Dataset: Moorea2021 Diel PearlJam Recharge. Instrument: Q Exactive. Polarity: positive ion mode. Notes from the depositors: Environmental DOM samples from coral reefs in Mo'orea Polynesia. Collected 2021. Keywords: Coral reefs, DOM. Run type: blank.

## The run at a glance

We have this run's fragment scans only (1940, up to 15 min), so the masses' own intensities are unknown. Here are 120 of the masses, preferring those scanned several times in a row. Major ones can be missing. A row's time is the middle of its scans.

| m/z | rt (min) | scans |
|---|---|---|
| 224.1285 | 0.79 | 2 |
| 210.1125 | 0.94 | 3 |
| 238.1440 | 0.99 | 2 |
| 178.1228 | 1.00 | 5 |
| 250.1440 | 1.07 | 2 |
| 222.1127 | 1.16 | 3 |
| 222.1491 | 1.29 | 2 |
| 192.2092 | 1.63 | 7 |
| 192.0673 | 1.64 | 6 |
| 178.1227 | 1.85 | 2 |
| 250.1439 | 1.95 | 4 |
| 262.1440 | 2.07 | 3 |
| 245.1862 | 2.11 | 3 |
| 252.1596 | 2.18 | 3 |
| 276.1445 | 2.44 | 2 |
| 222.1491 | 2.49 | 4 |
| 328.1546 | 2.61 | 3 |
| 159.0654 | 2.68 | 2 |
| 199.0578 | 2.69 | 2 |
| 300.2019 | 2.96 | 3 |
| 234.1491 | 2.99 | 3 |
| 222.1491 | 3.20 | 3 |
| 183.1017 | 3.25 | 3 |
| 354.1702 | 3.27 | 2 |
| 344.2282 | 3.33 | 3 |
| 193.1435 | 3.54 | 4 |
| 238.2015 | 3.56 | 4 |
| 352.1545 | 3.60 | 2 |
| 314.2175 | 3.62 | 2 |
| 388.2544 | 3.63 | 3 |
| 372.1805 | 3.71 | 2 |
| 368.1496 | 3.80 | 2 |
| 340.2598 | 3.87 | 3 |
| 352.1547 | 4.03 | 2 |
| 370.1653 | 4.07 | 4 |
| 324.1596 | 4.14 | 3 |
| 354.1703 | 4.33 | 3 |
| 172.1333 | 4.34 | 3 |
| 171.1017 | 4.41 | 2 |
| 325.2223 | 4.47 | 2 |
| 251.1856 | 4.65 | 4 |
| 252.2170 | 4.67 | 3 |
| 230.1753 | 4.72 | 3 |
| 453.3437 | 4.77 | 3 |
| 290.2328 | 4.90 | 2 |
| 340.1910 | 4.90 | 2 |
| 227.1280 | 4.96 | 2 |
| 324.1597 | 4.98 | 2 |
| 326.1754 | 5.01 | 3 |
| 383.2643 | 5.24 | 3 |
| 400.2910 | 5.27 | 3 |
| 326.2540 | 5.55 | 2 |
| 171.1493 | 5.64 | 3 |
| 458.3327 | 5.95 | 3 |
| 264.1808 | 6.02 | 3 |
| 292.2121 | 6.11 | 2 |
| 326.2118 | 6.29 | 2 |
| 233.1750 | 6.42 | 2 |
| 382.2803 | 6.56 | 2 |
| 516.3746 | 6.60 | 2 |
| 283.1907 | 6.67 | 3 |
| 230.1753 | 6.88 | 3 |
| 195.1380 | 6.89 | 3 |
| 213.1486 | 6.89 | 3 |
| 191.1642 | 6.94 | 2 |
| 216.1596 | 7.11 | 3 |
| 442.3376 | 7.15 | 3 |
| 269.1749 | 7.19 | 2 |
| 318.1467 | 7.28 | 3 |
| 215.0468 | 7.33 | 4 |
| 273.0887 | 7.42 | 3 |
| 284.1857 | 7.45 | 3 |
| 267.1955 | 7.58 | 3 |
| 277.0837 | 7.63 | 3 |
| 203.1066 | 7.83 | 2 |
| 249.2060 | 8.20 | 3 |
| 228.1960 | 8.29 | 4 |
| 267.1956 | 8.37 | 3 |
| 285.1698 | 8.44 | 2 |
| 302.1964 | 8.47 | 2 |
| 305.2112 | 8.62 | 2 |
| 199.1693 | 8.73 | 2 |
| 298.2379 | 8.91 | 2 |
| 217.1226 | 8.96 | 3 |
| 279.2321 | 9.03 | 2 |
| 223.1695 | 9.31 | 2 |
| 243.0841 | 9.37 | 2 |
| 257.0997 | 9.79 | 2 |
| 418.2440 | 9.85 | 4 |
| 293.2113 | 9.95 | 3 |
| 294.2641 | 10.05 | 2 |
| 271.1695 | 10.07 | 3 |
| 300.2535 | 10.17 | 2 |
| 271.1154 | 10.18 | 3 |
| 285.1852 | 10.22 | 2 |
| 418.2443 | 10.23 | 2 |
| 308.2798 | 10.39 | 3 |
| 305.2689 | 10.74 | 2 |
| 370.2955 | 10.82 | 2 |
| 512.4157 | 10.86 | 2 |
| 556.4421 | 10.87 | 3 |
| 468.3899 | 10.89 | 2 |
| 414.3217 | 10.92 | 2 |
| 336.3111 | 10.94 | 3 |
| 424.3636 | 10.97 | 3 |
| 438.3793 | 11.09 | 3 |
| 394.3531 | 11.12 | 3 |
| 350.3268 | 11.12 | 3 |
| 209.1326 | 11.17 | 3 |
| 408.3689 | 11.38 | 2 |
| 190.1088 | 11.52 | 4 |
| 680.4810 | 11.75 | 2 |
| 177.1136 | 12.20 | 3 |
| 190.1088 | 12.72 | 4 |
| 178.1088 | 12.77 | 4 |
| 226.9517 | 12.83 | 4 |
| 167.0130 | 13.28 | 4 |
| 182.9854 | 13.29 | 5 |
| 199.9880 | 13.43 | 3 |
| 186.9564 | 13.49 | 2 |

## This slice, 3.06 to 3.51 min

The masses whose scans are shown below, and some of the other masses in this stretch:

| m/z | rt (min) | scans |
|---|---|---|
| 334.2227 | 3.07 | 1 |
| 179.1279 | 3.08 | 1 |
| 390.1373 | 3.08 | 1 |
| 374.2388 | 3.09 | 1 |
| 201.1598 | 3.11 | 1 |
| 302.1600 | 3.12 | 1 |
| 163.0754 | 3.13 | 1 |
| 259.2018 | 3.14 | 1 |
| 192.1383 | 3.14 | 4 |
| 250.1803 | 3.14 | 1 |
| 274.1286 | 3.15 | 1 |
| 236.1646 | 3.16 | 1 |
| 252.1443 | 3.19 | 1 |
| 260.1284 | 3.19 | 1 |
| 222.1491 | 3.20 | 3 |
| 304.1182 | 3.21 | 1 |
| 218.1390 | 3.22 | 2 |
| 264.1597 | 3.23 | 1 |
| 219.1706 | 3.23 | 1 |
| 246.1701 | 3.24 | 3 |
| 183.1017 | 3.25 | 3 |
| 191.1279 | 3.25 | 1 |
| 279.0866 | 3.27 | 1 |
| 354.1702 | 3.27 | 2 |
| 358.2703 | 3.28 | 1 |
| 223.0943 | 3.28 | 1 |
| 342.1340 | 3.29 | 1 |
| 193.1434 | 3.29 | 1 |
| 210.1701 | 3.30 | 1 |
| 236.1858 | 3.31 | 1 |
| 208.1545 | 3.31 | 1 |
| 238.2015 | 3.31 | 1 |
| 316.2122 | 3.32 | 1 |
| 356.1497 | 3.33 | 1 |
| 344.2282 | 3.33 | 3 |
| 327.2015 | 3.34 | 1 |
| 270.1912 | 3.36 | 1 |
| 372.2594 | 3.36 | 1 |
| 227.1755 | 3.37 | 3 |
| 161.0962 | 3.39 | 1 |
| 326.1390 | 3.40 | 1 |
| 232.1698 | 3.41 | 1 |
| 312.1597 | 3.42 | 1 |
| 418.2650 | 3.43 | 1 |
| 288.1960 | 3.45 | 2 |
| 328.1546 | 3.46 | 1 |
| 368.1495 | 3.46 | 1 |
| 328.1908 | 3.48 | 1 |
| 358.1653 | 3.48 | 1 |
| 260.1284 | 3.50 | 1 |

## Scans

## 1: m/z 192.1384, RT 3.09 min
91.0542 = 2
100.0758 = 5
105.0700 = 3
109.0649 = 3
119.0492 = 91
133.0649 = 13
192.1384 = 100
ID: [M+H]+ of DEET (C12H17NO); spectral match. CCN(CC)C(=O)c1cccc(C)c1.
Peaks: 192.1384 C12H18NO+ precursor; 133.0649 C9H9O+ (loss of C3H9N); 119.0492 C8H7O+ from *C(=O)c1cccc(C)c1; 109.0649 C7H9O+ (loss of C5H9N); 105.0700 C8H9+ (loss of C4H9NO); 100.0758 C5H10NO+ from *C(=O)N(CC)CC; 91.0542 C7H7+ from *c1cccc(C)c1

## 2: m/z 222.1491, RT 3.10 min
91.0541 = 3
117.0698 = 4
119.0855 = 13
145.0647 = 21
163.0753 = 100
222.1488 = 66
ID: Ion formula C13H20NO2+; adduct and structure open. (p = 1.00).
Peaks: 222.1488 C13H20NO2+ precursor; 163.0753 C10H11O2+ (loss of C3H9N); 145.0647 C10H9O+; 119.0855 C9H11+ (loss of C4H9NO2); 117.0698 C9H9+ (loss of C4H11NO2)

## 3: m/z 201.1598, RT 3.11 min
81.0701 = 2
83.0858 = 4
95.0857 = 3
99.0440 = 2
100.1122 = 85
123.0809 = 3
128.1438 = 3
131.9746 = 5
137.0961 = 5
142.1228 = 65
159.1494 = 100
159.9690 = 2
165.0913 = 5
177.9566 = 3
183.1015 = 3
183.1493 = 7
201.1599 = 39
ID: [M+H]+, C10H20N2O2, CC(=O)NCCCCCCNC(C)=O, N,n'-diacetyl-1,6-diaminohexane [level 2].
Peaks: 201.1599 C10H21N2O2+ precursor; 183.1493 C10H19N2O+ (loss of H2O); 159.1494 C8H19N2O+ (loss of C2H2O); 142.1228 C8H16NO+ from *CCCCCCNC(C)=O; 100.1122 C6H14N+ (loss of C4H7NO2); 83.0858 C6H11+ (loss of C4H10N2O2)

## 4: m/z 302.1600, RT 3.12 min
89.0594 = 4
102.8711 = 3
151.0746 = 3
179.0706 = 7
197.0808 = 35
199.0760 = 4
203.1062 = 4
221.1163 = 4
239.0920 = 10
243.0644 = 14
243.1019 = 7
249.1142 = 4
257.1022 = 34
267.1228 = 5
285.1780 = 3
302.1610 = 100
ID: Tentative composition C14H24NO6+. (p = 0.81).
Peaks: 302.1610 C14H24NO6+ precursor; 267.1228 C14H19O5+ (loss of H2O + NH3); 257.1022 C12H17O6+ (loss of C2H7N); 239.0920 C12H15O5+; 203.1062 C13H15O2+; 199.0760 C13H11O2+; 197.0808 C10H13O4+ (loss of C4H11NO2); 151.0746 C9H11O2+ (loss of C5H13NO4); 89.0594 C4H9O2+

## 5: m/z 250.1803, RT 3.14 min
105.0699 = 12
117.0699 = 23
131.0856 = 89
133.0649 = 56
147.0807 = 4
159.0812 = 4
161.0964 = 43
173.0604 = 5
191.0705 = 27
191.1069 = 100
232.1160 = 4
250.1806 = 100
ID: Ion formula C15H24NO2+; adduct and structure open. (p = 1.00).
Peaks: 250.1806 C15H24NO2+ precursor; 191.1069 C12H15O2+ (loss of C3H9N); 161.0964 C11H13O+ (loss of C4H11NO); 147.0807 C10H11O+ (loss of C5H13NO); 133.0649 C9H9O+ (loss of C6H15NO); 131.0856 C10H11+ (loss of C5H13NO2); 117.0699 C9H9+ (loss of C6H15NO2); 105.0699 C8H9+ (loss of C7H15NO2)

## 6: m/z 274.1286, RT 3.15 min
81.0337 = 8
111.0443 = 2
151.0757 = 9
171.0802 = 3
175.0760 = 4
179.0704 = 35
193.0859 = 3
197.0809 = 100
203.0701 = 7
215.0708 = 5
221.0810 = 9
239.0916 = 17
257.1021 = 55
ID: Likely formula C12H16O6 ([M+NH4]+, ion C12H20NO6+). (p = 0.98).
Peaks: 257.1021 C12H17O6+ (loss of NH3); 239.0916 C12H15O5+ (loss of H2O + NH3); 221.0810 C12H13O4+ (loss of 2 H2O + NH3); 203.0701 C12H11O3+; 197.0809 C10H13O4+ (loss of C2H7NO2); 179.0704 C10H11O3+; 175.0760 C11H11O2+; 151.0757 C9H11O2+ (loss of C3H9NO4); 81.0337 C5H5O+ (loss of C7H15NO5)

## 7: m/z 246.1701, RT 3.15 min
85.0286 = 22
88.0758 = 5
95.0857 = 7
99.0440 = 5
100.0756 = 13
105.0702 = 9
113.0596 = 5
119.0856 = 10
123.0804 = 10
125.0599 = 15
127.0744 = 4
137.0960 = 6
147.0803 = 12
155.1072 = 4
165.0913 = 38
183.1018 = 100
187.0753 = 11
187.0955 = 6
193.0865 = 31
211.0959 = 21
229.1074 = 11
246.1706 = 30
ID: Tentative composition C12H24NO4+. (p = 0.88).
Peaks: 246.1706 C12H24NO4+ precursor; 183.1018 C10H15O3+; 165.0913 C10H13O2+; 155.1072 C9H15O2+ (loss of C3H9NO2); 147.0803 C10H11O+; 137.0960 C9H13O+; 125.0599 C7H9O2+; 123.0804 C8H11O+; 119.0856 C9H11+; 113.0596 C6H9O2+ (loss of C6H15NO2); 105.0702 C8H9+; 99.0440 C5H7O2+ (loss of C7H17NO2); 95.0857 C7H11+ (loss of C5H13NO4); 85.0286 C4H5O2+ (loss of C8H19NO2)

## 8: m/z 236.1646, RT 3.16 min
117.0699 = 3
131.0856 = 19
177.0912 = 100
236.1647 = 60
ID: Ion formula C14H22NO2+; adduct and structure open. (p = 0.96).
Peaks: 236.1647 C14H22NO2+ precursor; 177.0912 C11H13O2+ (loss of C3H9N); 131.0856 C10H11+ (loss of C4H11NO2)

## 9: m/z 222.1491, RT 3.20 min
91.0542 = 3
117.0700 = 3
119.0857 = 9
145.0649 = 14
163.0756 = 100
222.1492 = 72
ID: Ion formula C13H20NO2+; adduct and structure open. (p = 1.00).
Peaks: 222.1492 C13H20NO2+ precursor; 163.0756 C10H11O2+ (loss of C3H9N); 145.0649 C10H9O+; 119.0857 C9H11+ (loss of C4H9NO2)

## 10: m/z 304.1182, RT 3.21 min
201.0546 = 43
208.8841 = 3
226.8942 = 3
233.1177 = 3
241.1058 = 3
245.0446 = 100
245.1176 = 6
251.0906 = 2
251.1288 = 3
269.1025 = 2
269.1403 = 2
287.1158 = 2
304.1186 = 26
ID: Tentative composition C16H18NO5+. (p = 0.73).
Peaks: 304.1186 C16H18NO5+ precursor; 245.1176 C15H17O3+ (loss of CHNO2); 245.0446 C13H9O5+ (loss of C3H9N); 201.0546 C12H9O3+ (loss of C4H9NO2)

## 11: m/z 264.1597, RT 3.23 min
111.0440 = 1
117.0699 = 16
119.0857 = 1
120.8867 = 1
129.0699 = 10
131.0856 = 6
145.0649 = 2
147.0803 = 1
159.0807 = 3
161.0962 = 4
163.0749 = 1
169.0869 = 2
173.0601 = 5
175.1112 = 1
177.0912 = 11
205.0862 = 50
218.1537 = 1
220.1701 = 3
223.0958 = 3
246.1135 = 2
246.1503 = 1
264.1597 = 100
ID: Ion formula C15H22NO3+; adduct and structure open. (p = 0.99).
Peaks: 264.1597 C15H22NO3+ precursor; 220.1701 C14H22NO+ (loss of CO2); 205.0862 C12H13O3+ (loss of C3H9N); 177.0912 C11H13O2+ (loss of C4H9NO); 161.0962 C11H13O+ (loss of C4H9NO2); 159.0807 C11H11O+ (loss of C4H11NO2); 145.0649 C10H9O+ (loss of C5H13NO2); 131.0856 C10H11+ (loss of C5H11NO3); 129.0699 C10H9+ (loss of C5H13NO3); 117.0699 C9H9+ (loss of C6H13NO3)

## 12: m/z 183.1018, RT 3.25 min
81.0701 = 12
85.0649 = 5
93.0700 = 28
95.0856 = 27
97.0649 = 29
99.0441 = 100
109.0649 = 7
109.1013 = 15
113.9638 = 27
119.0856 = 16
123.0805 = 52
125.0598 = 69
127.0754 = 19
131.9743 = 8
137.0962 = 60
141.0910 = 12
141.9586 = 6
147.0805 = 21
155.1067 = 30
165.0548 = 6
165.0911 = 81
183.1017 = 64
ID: Ion formula C10H15O3+; adduct and structure open. (p = 1.00).
Peaks: 183.1017 C10H15O3+ precursor; 165.0911 C10H13O2+ (loss of H2O); 155.1067 C9H15O2+ (loss of CO); 147.0805 C10H11O+ (loss of 2 H2O); 141.0910 C8H13O2+ (loss of C2H2O); 137.0962 C9H13O+ (loss of CH2O2); 127.0754 C7H11O2+ (loss of C3H4O); 125.0598 C7H9O2+ (loss of C3H6O); 123.0805 C8H11O+ (loss of C2H4O2); 119.0856 C9H11+ (loss of CH2O2 + H2O); 109.1013 C8H13+ (loss of C2H2O3); 109.0649 C7H9O+ (loss of C3H6O2); 99.0441 C5H7O2+ (loss of C5H8O); 97.0649 C6H9O+ (loss of C4H6O2); 95.0856 C7H11+ (loss of C3H4O3); 93.0700 C7H9+ (loss of C3H6O3); 85.0649 C5H9O+ (loss of C5H6O2); 81.0701 C6H9+ (loss of C4H6O3)

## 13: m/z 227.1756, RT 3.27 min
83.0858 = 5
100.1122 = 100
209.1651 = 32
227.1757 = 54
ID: Ion formula C12H23N2O2+; adduct and structure open. (p = 1.00).
Peaks: 227.1757 C12H23N2O2+ precursor; 209.1651 C12H21N2O+ (loss of H2O); 100.1122 C6H14N+ (loss of C6H9NO2); 83.0858 C6H11+ (loss of C6H12N2O2)

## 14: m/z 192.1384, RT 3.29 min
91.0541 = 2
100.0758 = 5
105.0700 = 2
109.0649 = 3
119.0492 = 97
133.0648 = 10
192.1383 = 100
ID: [M+H]+ of DEET (C12H17NO); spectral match. CCN(CC)C(=O)c1cccc(C)c1.
Peaks: 192.1383 C12H18NO+ precursor; 133.0648 C9H9O+ (loss of C3H9N); 119.0492 C8H7O+ from *C(=O)c1cccc(C)c1; 109.0649 C7H9O+ (loss of C5H9N); 105.0700 C8H9+ (loss of C4H9NO); 100.0758 C5H10NO+ from *C(=O)N(CC)CC; 91.0541 C7H7+ from *c1cccc(C)c1

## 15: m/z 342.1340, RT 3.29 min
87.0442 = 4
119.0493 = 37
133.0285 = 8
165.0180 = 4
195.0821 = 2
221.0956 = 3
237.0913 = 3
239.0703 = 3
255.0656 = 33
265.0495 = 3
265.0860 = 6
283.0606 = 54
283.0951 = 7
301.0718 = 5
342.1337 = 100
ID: Tentative composition C19H20NO5+. (p = 0.85).
Peaks: 342.1337 C19H20NO5+ precursor; 283.0606 C16H11O5+ (loss of C3H9N); 265.0860 C17H13O3+ (loss of C2H7NO2); 265.0495 C16H9O4+; 255.0656 C15H11O4+ (loss of C4H9NO); 239.0703 C15H11O3+ (loss of C4H9NO2); 237.0913 C16H13O2+ (loss of C3H7NO3); 221.0956 C16H13O+ (loss of C3H7NO4); 165.0180 C8H5O4+ (loss of C11H15NO); 133.0285 C8H5O2+; 119.0493 C8H7O+; 87.0442 C4H7O2+

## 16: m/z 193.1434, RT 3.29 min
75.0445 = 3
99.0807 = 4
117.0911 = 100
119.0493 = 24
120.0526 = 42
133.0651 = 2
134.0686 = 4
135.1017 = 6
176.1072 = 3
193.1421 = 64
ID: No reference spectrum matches. Formula: undetermined. Low-mass fragments fit 135.1017 C6H15O3+, 117.0911 C6H13O2+.

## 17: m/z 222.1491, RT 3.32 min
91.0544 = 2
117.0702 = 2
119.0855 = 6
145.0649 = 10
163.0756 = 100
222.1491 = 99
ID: Ion formula C13H20NO2+; adduct and structure open. (p = 1.00).
Peaks: 222.1491 C13H20NO2+ precursor; 163.0756 C10H11O2+ (loss of C3H9N); 145.0649 C10H9O+; 119.0855 C9H11+ (loss of C4H9NO2)

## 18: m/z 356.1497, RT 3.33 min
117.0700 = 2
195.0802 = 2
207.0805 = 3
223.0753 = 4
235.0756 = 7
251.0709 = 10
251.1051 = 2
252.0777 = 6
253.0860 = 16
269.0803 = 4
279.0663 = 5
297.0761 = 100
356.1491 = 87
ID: Tentative composition C20H22NO5+. (p = 0.90).
Peaks: 356.1491 C20H22NO5+ precursor; 297.0761 C17H13O5+ (loss of C3H9N); 279.0663 C17H11O4+; 253.0860 C16H13O3+ (loss of C4H9NO2); 251.0709 C16H11O3+ (loss of C4H11NO2); 235.0756 C16H11O2+ (loss of C4H11NO3)

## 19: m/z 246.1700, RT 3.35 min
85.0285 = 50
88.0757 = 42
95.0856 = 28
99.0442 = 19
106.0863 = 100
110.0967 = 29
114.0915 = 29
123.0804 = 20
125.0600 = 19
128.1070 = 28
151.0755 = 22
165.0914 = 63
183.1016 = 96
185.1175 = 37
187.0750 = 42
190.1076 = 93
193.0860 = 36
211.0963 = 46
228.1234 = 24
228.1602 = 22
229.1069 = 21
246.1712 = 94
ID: Ion formula C12H24NO4+; adduct and structure open. (p = 0.98).
Peaks: 246.1712 C12H24NO4+ precursor; 228.1602 C12H22NO3+ (loss of H2O); 190.1076 C8H16NO4+ (loss of C4H8); 185.1175 C10H17O3+ (loss of C2H7NO); 183.1016 C10H15O3+; 165.0914 C10H13O2+; 151.0755 C9H11O2+; 128.1070 C7H14NO+ (loss of C5H10O3); 125.0600 C7H9O2+; 123.0804 C8H11O+; 114.0915 C6H12NO+ (loss of C6H12O3); 110.0967 C7H12N+ (loss of C5H12O4); 106.0863 C4H12NO2+ (loss of C8H12O2); 99.0442 C5H7O2+ (loss of C7H17NO2); 95.0856 C7H11+ (loss of C5H13NO4); 88.0757 C4H10NO+ (loss of C8H14O3); 85.0285 C4H5O2+ (loss of C8H19NO2)

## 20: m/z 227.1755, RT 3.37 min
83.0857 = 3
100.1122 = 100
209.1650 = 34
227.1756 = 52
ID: Ion formula C12H23N2O2+; adduct and structure open. (p = 1.00).
Peaks: 227.1756 C12H23N2O2+ precursor; 209.1650 C12H21N2O+ (loss of H2O); 100.1122 C6H14N+ (loss of C6H9NO2)

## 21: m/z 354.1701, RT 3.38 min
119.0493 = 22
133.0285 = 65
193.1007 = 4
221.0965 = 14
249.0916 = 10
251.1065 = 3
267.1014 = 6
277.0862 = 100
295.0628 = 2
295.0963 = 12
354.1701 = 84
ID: Ion formula C21H24NO4+; adduct and structure open. (p = 1.00).
Peaks: 354.1701 C21H24NO4+ precursor; 295.0963 C18H15O4+ (loss of C3H9N); 277.0862 C18H13O3+; 267.1014 C17H15O3+ (loss of C4H9NO); 249.0916 C17H13O2+ (loss of C4H11NO2); 221.0965 C16H13O+ (loss of C5H11NO3); 133.0285 C8H5O2+; 119.0493 C8H7O+

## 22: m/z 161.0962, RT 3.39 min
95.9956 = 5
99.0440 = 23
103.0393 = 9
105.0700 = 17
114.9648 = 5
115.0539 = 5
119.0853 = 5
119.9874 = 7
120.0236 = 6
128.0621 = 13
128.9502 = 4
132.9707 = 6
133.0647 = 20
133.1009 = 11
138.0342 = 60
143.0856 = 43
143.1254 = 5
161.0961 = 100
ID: Tentative composition C11H13O+. (p = 0.81).
Structure candidates for C11H12O [M+H]+, most likely first: 2,6-dimethyl-2,3-dihydroinden-1-one, Cc1ccc2c(c1)C(=O)C(C)C2, p=5%; 3-methyl-2-phenyl-2,3-dihydrofuran, CC1C=COC1c1ccccc1, p=4%; 2-methyl-1,2-dihydro-3-benzoxepine, CC1Cc2ccccc2C=CO1, p=3%; none of these, p=88%
Peaks: 161.0961 C11H13O+ precursor; 143.0856 C11H11+ (loss of H2O); 133.1009 C10H13+ (loss of CO); 133.0647 C9H9O+ (loss of C2H4); 128.0621 C10H8+•; 119.0853 C9H11+ (loss of C2H2O); 115.0539 C9H7+ (loss of C2H6O); 105.0700 C8H9+ (loss of C3H4O)

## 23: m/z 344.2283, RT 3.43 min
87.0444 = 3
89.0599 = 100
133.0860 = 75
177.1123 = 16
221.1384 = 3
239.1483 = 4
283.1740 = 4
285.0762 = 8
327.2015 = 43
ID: heptaethylene glycol, OCCOCCOCCOCCOCCOCCOCCO; C14H30O8, [M+NH4]+. No standard was run. (p = 0.96).
Structure candidates for C14H30O8 [M+NH4]+, most likely first: heptaethylene glycol, OCCOCCOCCOCCOCCOCCOCCO, p=96%; none of these, p=4%
Peaks: 327.2015 C14H31O8+ (loss of NH3); 239.1483 C10H23O6+ from *OCCOCCOCCOCCOCCO; 177.1123 C8H17O4+ from *CCOCCOCCOCCO; 133.0860 C6H13O3+ from *CCOCCOCCO; 89.0599 C4H9O2+ from *CCOCCO

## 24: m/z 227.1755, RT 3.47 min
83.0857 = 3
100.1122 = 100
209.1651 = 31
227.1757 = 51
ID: Ion formula C12H23N2O2+; adduct and structure open. (p = 1.00).
Peaks: 227.1757 C12H23N2O2+ precursor; 209.1651 C12H21N2O+ (loss of H2O); 100.1122 C6H14N+ (loss of C6H9NO2)

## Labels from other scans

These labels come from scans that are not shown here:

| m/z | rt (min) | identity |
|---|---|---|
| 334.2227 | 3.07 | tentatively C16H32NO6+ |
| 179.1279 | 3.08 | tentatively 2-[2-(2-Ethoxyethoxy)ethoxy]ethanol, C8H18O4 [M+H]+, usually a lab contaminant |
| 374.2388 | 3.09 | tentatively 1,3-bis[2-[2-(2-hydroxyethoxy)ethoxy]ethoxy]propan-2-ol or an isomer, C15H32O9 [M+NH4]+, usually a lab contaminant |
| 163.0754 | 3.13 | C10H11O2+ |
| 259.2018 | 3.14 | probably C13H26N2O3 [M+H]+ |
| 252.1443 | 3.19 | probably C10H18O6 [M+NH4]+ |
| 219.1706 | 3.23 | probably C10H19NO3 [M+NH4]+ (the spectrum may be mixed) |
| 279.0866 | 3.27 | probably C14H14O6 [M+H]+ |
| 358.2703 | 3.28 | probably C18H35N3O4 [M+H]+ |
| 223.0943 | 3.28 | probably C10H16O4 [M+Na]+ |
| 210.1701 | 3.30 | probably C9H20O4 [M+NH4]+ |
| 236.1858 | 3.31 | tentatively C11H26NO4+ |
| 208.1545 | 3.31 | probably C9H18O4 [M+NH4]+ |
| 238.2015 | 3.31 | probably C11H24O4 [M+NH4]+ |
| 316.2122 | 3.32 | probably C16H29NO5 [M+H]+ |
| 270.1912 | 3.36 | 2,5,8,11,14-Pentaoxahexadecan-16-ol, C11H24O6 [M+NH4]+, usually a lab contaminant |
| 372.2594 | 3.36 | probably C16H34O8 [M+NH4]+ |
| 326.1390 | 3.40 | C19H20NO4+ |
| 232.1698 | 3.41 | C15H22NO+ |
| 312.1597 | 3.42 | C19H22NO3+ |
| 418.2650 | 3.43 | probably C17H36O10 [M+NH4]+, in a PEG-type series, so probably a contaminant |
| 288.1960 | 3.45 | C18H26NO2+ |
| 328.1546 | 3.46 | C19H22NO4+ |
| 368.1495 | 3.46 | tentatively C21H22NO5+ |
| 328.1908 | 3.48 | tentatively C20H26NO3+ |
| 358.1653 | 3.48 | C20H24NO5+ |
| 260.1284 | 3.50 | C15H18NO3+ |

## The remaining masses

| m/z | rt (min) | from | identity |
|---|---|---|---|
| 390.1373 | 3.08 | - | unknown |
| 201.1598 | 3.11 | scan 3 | putatively N,n'-diacetyl-1,6-diaminohexane, C10H20N2O2 [M+H]+ |
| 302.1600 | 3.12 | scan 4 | tentatively C14H24NO6+ |
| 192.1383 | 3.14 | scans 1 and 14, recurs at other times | putatively DEET, C12H17NO [M+H]+ (perhaps background, or a peak's tail) |
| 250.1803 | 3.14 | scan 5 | C15H24NO2+ |
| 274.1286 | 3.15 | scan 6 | probably C12H16O6 [M+NH4]+ |
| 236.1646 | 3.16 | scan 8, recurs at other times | C14H22NO2+ (perhaps background, or a peak's tail) |
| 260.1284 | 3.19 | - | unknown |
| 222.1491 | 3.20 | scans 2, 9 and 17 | C13H20NO2+ |
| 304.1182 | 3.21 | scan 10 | tentatively C16H18NO5+ |
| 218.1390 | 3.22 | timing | probably [M+NH4]+ of the molecule that gives 223.0943 (C10H16O4) |
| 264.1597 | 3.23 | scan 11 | C15H22NO3+ |
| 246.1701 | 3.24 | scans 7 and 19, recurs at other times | tentatively C12H24NO4+ (perhaps background, or a peak's tail) |
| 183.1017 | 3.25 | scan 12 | C10H15O3+ |
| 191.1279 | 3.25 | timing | probably [M+H]+ of the molecule that gives 208.1545 (C9H18O4) |
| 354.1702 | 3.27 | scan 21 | C21H24NO4+ |
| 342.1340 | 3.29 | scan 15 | tentatively C19H20NO5+ |
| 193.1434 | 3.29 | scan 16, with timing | probably [M+H]+ of the molecule that gives 210.1701 (C9H20O4) |
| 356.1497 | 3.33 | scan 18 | tentatively C20H22NO5+ |
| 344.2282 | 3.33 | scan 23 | heptaethylene glycol, C14H30O8 [M+NH4]+, usually a lab contaminant |
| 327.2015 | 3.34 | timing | probably [M+H]+ of the molecule that gives 344.2282 (heptaethylene glycol), usually a lab contaminant |
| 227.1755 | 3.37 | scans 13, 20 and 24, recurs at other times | C12H23N2O2+ (perhaps background, or a peak's tail) |
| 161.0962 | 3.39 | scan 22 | tentatively C11H13O+ |

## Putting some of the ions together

- At 3.28 min, 2 masses probably come from one molecule, C10H16O4: 223.0943 [M+Na]+ and 218.1390 [M+NH4]+.
- At 3.30 min, 2 masses probably come from one molecule, C9H20O4: 210.1701 [M+NH4]+ and 193.1434 [M+H]+.
- At 3.31 min, 2 masses probably come from one molecule, C9H18O4: 208.1545 [M+NH4]+ and 191.1279 [M+H]+.
- At 3.33 min, 2 masses probably come from one molecule, heptaethylene glycol (C14H30O8), usually a lab contaminant: 344.2282 [M+NH4]+ and 327.2015 [M+H]+.